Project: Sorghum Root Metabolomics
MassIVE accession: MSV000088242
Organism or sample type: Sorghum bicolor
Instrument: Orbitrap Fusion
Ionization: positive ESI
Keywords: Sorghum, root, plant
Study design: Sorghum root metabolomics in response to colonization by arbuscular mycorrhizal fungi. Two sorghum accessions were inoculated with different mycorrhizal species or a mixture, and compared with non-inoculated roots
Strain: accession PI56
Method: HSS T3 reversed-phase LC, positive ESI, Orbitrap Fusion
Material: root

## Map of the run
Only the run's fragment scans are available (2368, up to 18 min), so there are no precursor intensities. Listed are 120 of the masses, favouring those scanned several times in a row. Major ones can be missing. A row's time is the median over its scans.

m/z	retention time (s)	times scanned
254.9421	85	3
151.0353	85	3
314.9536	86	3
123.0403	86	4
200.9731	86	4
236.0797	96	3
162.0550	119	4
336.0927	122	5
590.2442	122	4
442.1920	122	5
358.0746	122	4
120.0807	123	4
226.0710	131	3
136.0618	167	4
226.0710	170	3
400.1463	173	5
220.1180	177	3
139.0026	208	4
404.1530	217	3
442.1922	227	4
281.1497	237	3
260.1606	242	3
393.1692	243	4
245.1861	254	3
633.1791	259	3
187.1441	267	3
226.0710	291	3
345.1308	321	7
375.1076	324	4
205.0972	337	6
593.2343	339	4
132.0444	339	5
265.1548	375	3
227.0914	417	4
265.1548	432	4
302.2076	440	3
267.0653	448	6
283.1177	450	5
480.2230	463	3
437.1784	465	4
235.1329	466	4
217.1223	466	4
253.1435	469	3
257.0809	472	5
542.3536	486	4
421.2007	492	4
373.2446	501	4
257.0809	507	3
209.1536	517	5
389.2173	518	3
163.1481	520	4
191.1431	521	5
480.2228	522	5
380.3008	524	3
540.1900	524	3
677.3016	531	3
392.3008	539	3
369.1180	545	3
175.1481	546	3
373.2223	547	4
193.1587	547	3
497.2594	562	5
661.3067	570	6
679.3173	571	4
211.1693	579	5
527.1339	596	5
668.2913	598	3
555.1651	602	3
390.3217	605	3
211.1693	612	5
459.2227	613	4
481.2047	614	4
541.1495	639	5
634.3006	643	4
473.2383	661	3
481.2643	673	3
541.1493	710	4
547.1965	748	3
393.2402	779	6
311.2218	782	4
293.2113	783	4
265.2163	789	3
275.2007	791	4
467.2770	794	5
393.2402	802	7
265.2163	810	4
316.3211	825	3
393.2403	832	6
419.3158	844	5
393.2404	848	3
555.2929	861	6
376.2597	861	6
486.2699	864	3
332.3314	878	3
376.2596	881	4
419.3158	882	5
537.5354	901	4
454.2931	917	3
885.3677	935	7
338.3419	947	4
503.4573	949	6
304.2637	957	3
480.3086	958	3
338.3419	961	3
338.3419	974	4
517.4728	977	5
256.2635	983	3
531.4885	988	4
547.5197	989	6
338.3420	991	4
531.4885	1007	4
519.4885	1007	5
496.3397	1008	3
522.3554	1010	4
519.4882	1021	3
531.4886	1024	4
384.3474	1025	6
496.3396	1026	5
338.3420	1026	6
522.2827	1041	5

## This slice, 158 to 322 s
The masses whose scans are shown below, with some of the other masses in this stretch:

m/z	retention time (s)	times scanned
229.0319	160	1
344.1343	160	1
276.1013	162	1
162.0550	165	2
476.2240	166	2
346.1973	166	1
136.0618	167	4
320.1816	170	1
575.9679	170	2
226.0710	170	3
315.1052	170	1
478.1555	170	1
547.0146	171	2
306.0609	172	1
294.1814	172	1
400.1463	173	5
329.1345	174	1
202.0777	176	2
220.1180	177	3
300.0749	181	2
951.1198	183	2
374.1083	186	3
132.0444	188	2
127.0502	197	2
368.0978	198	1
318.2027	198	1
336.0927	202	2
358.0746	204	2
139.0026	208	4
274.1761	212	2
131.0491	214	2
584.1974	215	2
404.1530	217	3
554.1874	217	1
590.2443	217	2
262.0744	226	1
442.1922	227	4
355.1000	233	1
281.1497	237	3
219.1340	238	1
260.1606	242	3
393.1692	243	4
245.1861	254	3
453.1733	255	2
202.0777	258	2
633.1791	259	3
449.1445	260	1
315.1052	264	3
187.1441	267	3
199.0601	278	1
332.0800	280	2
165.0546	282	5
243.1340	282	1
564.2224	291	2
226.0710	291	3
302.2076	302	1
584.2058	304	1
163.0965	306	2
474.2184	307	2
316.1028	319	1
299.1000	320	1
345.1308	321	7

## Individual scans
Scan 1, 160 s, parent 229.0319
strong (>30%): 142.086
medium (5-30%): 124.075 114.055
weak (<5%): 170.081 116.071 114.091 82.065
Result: No annotation.

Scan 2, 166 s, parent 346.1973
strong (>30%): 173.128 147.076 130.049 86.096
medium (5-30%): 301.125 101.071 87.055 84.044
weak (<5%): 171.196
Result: Ion C15H28N3O6+, likely [M+H]+ of C15H27N3O6; structure open. Confidence 0.98.
Assigned peaks:
- 84.044 C4H6NO+
- 86.096 C5H12N+
- 87.055 C3H7N2O+
- 101.071 C4H9N2O+
- 130.049 C5H8NO3+
- 147.076 C5H11N2O3+
- 173.128 C8H17N2O2+

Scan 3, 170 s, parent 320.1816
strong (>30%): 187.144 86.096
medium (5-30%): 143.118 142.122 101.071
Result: Ion C13H26N3O6+, likely [M+H]+ of C13H25N3O6; structure open. Confidence 1.00. Likely class: Polypeptides.
Candidates for C13H25N3O6 [M+H]+, with the chance of each:
- 12% Thr-Leu-Ser, CC(C)CC(NC(=O)C(N)C(C)O)C(=O)NC(CO)C(=O)O
- 10% Thr-Ile-Ser, CCC(C)C(NC(=O)C(N)C(C)O)C(=O)NC(CO)C(=O)O
- 78% not listed
Assigned peaks:
- 86.096 C5H12N+
- 101.071 C4H9N2O+
- 142.122 C8H16NO+
- 143.118 C7H15N2O+
- 187.144 C9H19N2O2+

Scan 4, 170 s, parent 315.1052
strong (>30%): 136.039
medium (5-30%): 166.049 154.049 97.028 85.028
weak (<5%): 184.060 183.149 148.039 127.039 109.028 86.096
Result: Fragments with one fitting formula: 154.049 C7H8NO3+, 97.028 C5H5O2+, 85.028 C4H5O2+.

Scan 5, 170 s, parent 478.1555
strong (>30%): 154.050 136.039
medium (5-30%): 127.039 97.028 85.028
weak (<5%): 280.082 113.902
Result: The ion is C19H28NO13+. Confidence 0.99.
Assigned peaks:
- 85.028 C4H5O2+
- 97.028 C5H5O2+
- 127.039 C6H7O3+
- 136.039 C7H6NO2+
- 154.050 C7H8NO3+

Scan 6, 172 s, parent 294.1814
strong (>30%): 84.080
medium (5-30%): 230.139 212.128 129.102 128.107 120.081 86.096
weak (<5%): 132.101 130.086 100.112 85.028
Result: The ion is C15H24N3O3+. Confidence 0.98. Likely class: Carboxylic acids and derivatives.
Assigned peaks:
- 84.080 C5H10N+
- 85.028 C4H5O2+
- 86.096 C5H12N+
- 100.112 C6H14N+
- 120.081 C8H10N+
- 128.107 C7H14NO+
- 129.102 C6H13N2O+
- 130.086 C6H12NO2+
- 212.128 C11H18NO3+ (loss of C4H6N2)

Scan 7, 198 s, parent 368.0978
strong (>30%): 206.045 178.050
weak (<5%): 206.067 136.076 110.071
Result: Tentative composition C16H18NO9+. Confidence 0.88.
Assigned peaks:
- 178.050 C9H8NO3+
- 206.045 C10H8NO4+

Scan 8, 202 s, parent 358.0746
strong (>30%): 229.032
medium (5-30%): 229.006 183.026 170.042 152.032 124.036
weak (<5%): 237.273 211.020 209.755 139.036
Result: Ion C12H17NNaO10+, likely [M+Na]+ of C12H17NO10; structure open. Confidence 0.98.
Candidates for C12H17NO10 [M+Na]+, with the chance of each:
- 13% COC(=O)CC(O)(CC(=O)O)C(=O)NC(CCC(=O)O)C(=O)O (in silico)
- 9% COC(=O)C(O)(CC(=O)O)CC(=O)NC(CCC(=O)O)C(=O)O (in silico)
- 78% not listed
Assigned peaks:
- 124.036 C4H7NNaO2+
- 139.036 C5H8NaO3+
- 152.032 C5H7NNaO3+
- 170.042 C5H9NNaO4+
- 183.026 C6H8NaO5+
- 211.020 C7H8NaO6+
- 229.032 C7H10NaO7+

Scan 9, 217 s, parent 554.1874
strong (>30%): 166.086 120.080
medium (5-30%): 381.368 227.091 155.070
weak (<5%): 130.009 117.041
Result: Tentative composition C25H32NO13+. Confidence 0.67.
Assigned peaks:
- 120.080 C8H10N+
- 155.070 C8H11O3+
- 166.086 C9H12NO2+
- 227.091 C11H15O5+

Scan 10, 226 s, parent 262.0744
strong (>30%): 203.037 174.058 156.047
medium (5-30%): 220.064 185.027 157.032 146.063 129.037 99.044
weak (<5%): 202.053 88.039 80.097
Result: Ion C10H16NO5S+, likely [M+H]+ of C10H15NO5S; structure open. Confidence 0.98.
Assigned peaks:
- 99.044 C5H7O2+
- 129.037 C6H9OS+
- 146.063 C6H12NOS+
- 156.047 C7H10NOS+
- 157.032 C7H9O2S+
- 174.058 C7H12NO2S+ (loss of C3H4O3)
- 185.027 C8H9O3S+ (loss of C2H7NO2)
- 203.037 C8H11O4S+ (loss of C2H5NO)

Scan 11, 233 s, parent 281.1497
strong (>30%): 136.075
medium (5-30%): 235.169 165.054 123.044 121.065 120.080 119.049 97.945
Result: Ion C14H21N2O4+, likely [M+H]+ of C14H20N2O4; structure open. Confidence 0.96.
Candidates for C14H20N2O4 [M+H]+, with the chance of each:
- 11% CCCC(N)C(=O)NC(Cc1ccc(O)cc1)C(=O)O
- 5% Tyrosyl-Valine, CC(C)C(NC(=O)C(N)Cc1ccc(O)cc1)C(=O)O
- 3% CCC(CN)C(=O)NC(Cc1ccc(O)cc1)C(=O)O
- 81% not listed
Assigned peaks:
- 119.049 C8H7O+
- 120.080 C8H10N+
- 121.065 C8H9O+
- 123.044 C7H7O2+
- 136.075 C8H10NO+
- 165.054 C9H9O3+

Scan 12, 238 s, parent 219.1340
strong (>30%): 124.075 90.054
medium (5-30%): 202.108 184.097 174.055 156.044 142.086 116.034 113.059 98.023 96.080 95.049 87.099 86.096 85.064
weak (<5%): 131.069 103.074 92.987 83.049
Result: The ion is C9H19N2O4+. Confidence 1.00.
Assigned peaks:
- 83.049 C5H7O+
- 85.064 C5H9O+
- 86.096 C5H12N+
- 90.054 C3H8NO2+
- 95.049 C6H7O+
- 96.080 C6H10N+
- 98.023 C4H4NO2+
- 103.074 C5H11O2+
- 113.059 C6H9O2+
- 116.034 C4H6NO3+
- 124.075 C7H10NO+
- 131.069 C6H11O3+ (loss of C3H8N2O)
- 142.086 C7H12NO2+ (loss of C2H7NO2)
- 184.097 C9H14NO3+ (loss of H2O + NH3)
- 202.108 C9H16NO4+ (loss of NH3)

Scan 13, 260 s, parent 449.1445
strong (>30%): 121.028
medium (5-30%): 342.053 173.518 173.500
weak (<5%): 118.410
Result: Tentative composition C22H25O10+. Another ion of the same compound would help confirm this. Confidence 0.56.
Assigned peaks:
- 121.028 C7H5O2+

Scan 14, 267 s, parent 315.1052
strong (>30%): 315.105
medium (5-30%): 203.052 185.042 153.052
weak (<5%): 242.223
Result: Ion C12H20NaO8+, likely [M+Na]+ of C12H20O8; structure open. Confidence 0.99.
Assigned peaks:
- 153.052 C6H10NaO3+
- 185.042 C6H10NaO5+
- 203.052 C6H12NaO6+
- 315.105 C12H20NaO8+ precursor

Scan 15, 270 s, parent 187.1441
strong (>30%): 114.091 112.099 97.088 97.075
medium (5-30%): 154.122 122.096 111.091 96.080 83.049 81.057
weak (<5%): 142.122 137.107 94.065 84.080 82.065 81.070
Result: Ion C9H19N2O2+, likely [M+H]+ of C9H18N2O2; structure open. Confidence 0.91.
Assigned peaks:
- 82.065 C5H8N+
- 83.049 C5H7O+
- 94.065 C6H8N+
- 96.080 C6H10N+ (loss of C3H9NO2)
- 97.075 C5H9N2+ (loss of C4H10O2)
- 111.091 C6H11N2+ (loss of C3H8O2)
- 114.091 C6H12NO+ (loss of C3H7NO)
- 122.096 C8H12N+
- 142.122 C8H16NO+ (loss of CH3NO)

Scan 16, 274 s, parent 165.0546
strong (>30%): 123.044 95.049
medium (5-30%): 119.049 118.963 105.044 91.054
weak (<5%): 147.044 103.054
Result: The ion is C9H9O3+. Confidence 1.00.
Assigned peaks:
- 91.054 C7H7+ (loss of C2H2O3)
- 95.049 C6H7O+ (loss of C3H2O2)
- 119.049 C8H7O+ (loss of CH2O2)
- 123.044 C7H7O2+ (loss of C2H2O)
- 147.044 C9H7O2+ (loss of H2O)

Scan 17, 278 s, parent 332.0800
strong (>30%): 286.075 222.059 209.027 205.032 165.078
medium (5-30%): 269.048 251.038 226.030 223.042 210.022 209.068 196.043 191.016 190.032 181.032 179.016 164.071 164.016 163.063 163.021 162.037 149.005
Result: Ion C13H18NO7S+, likely [M+H]+ of C13H17NO7S; structure open. Confidence 0.93.
Candidates for C13H17NO7S [M+H]+, with the chance of each:
- 12% COc1cc(CC(N)C(=O)O)cc(SCC(O)C(=O)O)c1O (in silico)
- 6% COc1c(O)cc(CC(N)C(=O)O)cc1SCC(O)C(=O)O (in silico)
- 82% not listed
Assigned peaks:
- 149.005 C8H5OS+
- 162.037 C9H8NS+
- 163.021 C9H7OS+
- 163.063 C9H9NO2+•
- 164.016 C8H6NOS+
- 164.071 C9H10NO2+
- 165.078 C9H11NO2+•
- 179.016 C9H7O2S+
- 181.032 C9H9O2S+
- 190.032 C10H8NOS+
- 191.016 C10H7O2S+
- 196.043 C9H10NO2S+
- 205.032 C11H9O2S+
- 209.027 C10H9O3S+
- 222.059 C11H12NO2S+
- 223.042 C11H11O3S+
- 226.030 C10H10O4S+•

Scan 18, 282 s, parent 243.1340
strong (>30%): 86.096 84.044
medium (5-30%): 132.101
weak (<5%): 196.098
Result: The ion is C11H19N2O4+. Confidence 1.00.
Assigned peaks:
- 84.044 C4H6NO+
- 86.096 C5H12N+
- 132.101 C6H14NO2+

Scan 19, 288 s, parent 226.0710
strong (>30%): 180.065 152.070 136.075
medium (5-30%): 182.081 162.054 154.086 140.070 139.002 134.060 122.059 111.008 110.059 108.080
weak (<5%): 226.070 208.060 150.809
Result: Ion C10H12NO5+, likely [M+H]+ of C10H11NO5; structure open. Confidence 0.90.
Assigned peaks:
- 108.080 C7H10N+
- 110.059 C6H8NO+
- 111.008 C5H3O3+
- 122.059 C7H8NO+
- 134.060 C8H8NO+ (loss of C2H4O4)
- 136.075 C8H10NO+ (loss of C2H2O4)
- 140.070 C7H10NO2+ (loss of C3H2O3)
- 152.070 C8H10NO2+ (loss of C2H2O3)
- 154.086 C8H12NO2+ (loss of C2O3)
- 162.054 C9H8NO2+ (loss of CH2O2 + H2O)
- 180.065 C9H10NO3+ (loss of CH2O2)
- 182.081 C9H12NO3+ (loss of CO2)
- 208.060 C10H10NO4+ (loss of H2O)
- 226.070 C10H12NO5+ precursor

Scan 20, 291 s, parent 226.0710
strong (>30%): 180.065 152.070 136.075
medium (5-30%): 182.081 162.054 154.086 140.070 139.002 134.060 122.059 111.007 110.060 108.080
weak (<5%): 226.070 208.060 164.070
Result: Ion C10H12NO5+, likely [M+H]+ of C10H11NO5; structure open. Confidence 0.90.
Assigned peaks:
- 108.080 C7H10N+
- 110.060 C6H8NO+
- 111.007 C5H3O3+
- 122.059 C7H8NO+
- 134.060 C8H8NO+ (loss of C2H4O4)
- 136.075 C8H10NO+ (loss of C2H2O4)
- 140.070 C7H10NO2+ (loss of C3H2O3)
- 152.070 C8H10NO2+ (loss of C2H2O3)
- 154.086 C8H12NO2+ (loss of C2O3)
- 162.054 C9H8NO2+ (loss of CH2O2 + H2O)
- 164.070 C9H10NO2+ (loss of CH2O3)
- 180.065 C9H10NO3+ (loss of CH2O2)
- 182.081 C9H12NO3+ (loss of CO2)
- 208.060 C10H10NO4+ (loss of H2O)
- 226.070 C10H12NO5+ precursor

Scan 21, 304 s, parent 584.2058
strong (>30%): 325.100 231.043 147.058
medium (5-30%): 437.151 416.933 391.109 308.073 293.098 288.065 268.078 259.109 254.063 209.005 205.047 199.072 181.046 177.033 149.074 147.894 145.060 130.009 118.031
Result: Ion C21H38N5O10S2+, likely [M+H]+ of C21H37N5O10S2; structure open. Confidence 0.91.
Candidates for C21H37N5O10S2 [M+H]+, with the chance of each:
- 20% CC(C)(CO)C(O)C(=O)NCCC(=O)NCCSSCC(NC(=O)CCC(N)C(=O)O)C(=O)NCC(=O)O (in silico)
- 80% not listed
Assigned peaks:
- 118.031 C4H8NOS+
- 145.060 C5H9N2O3+
- 147.058 C5H11N2OS+
- 149.074 C5H13N2OS+
- 308.073 C18H14NO2S+
- 437.151 C16H29N4O6S2+

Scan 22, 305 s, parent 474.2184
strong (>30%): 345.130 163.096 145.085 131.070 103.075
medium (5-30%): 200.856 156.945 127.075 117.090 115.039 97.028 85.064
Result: Ion C18H36NO13+, likely [M+NH4]+ of C18H32O13; structure open. Confidence 0.97.
Assigned peaks:
- 85.064 C5H9O+
- 97.028 C5H5O2+
- 103.075 C5H11O2+
- 115.039 C5H7O3+
- 117.090 C6H13O2+
- 127.075 C7H11O2+
- 131.070 C6H11O3+
- 145.085 C7H13O3+
- 163.096 C7H15O4+

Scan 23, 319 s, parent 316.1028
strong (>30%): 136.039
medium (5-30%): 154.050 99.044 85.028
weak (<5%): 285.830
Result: The ion is C13H18NO8+. Confidence 0.98.
Assigned peaks:
- 85.028 C4H5O2+
- 99.044 C5H7O2+
- 136.039 C7H6NO2+
- 154.050 C7H8NO3+

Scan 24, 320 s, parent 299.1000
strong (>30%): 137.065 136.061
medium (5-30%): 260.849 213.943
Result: Tentative composition C14H16N2NaO4+. Another ion of the same compound would help confirm this.

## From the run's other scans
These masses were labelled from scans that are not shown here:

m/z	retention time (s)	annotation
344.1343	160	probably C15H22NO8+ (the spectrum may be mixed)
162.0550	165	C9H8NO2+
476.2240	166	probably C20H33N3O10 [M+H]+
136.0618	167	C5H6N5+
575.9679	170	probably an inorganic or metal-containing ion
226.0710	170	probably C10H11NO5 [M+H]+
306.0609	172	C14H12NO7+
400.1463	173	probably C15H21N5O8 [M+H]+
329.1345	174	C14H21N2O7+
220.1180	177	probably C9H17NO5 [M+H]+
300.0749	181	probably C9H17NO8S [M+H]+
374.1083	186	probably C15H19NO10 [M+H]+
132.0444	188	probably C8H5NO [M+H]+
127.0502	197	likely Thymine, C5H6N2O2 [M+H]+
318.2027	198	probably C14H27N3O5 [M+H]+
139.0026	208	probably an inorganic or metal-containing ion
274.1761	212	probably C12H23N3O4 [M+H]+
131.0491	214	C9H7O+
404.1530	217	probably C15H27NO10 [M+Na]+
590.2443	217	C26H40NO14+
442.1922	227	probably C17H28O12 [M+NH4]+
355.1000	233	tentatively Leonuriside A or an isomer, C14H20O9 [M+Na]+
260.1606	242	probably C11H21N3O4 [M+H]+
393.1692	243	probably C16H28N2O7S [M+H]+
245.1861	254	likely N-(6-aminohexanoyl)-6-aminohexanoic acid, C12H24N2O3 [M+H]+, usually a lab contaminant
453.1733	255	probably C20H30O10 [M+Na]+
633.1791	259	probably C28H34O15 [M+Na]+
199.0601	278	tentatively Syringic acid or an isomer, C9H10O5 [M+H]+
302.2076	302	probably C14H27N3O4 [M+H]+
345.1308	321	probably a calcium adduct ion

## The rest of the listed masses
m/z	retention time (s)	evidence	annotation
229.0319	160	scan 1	unknown
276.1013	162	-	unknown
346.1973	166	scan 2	probably C15H27N3O6 [M+H]+
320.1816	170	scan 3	probably C13H25N3O6 [M+H]+
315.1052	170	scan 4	unknown
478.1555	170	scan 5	C19H28NO13+
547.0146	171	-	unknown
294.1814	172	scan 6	C15H24N3O3+
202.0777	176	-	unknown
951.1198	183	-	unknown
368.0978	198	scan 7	tentatively C16H18NO9+
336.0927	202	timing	probably [M+H]+ of the molecule that gives 358.0746 (C12H17NO10)
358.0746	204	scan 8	probably C12H17NO10 [M+Na]+
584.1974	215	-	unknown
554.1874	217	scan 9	tentatively C25H32NO13+
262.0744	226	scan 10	probably C10H15NO5S [M+H]+
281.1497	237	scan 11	probably C14H20N2O4 [M+H]+
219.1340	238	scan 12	C9H19N2O4+
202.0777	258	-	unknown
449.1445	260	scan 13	tentatively C22H25O10+
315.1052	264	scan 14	probably C12H20O8 [M+Na]+
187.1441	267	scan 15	probably C9H18N2O2 [M+H]+
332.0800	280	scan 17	probably C13H17NO7S [M+H]+
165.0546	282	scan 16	C9H9O3+
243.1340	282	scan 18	C11H19N2O4+
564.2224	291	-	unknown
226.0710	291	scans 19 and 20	probably C10H11NO5 [M+H]+
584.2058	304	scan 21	probably C21H37N5O10S2 [M+H]+
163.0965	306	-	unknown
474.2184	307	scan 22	probably C18H32O13 [M+NH4]+
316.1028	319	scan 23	C13H18NO8+
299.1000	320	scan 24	tentatively C14H16N2NaO4+

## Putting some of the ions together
- At 204 s, 2 masses probably come from one molecule, C12H17NO10: 358.0746 [M+Na]+ and 336.0927 [M+H]+.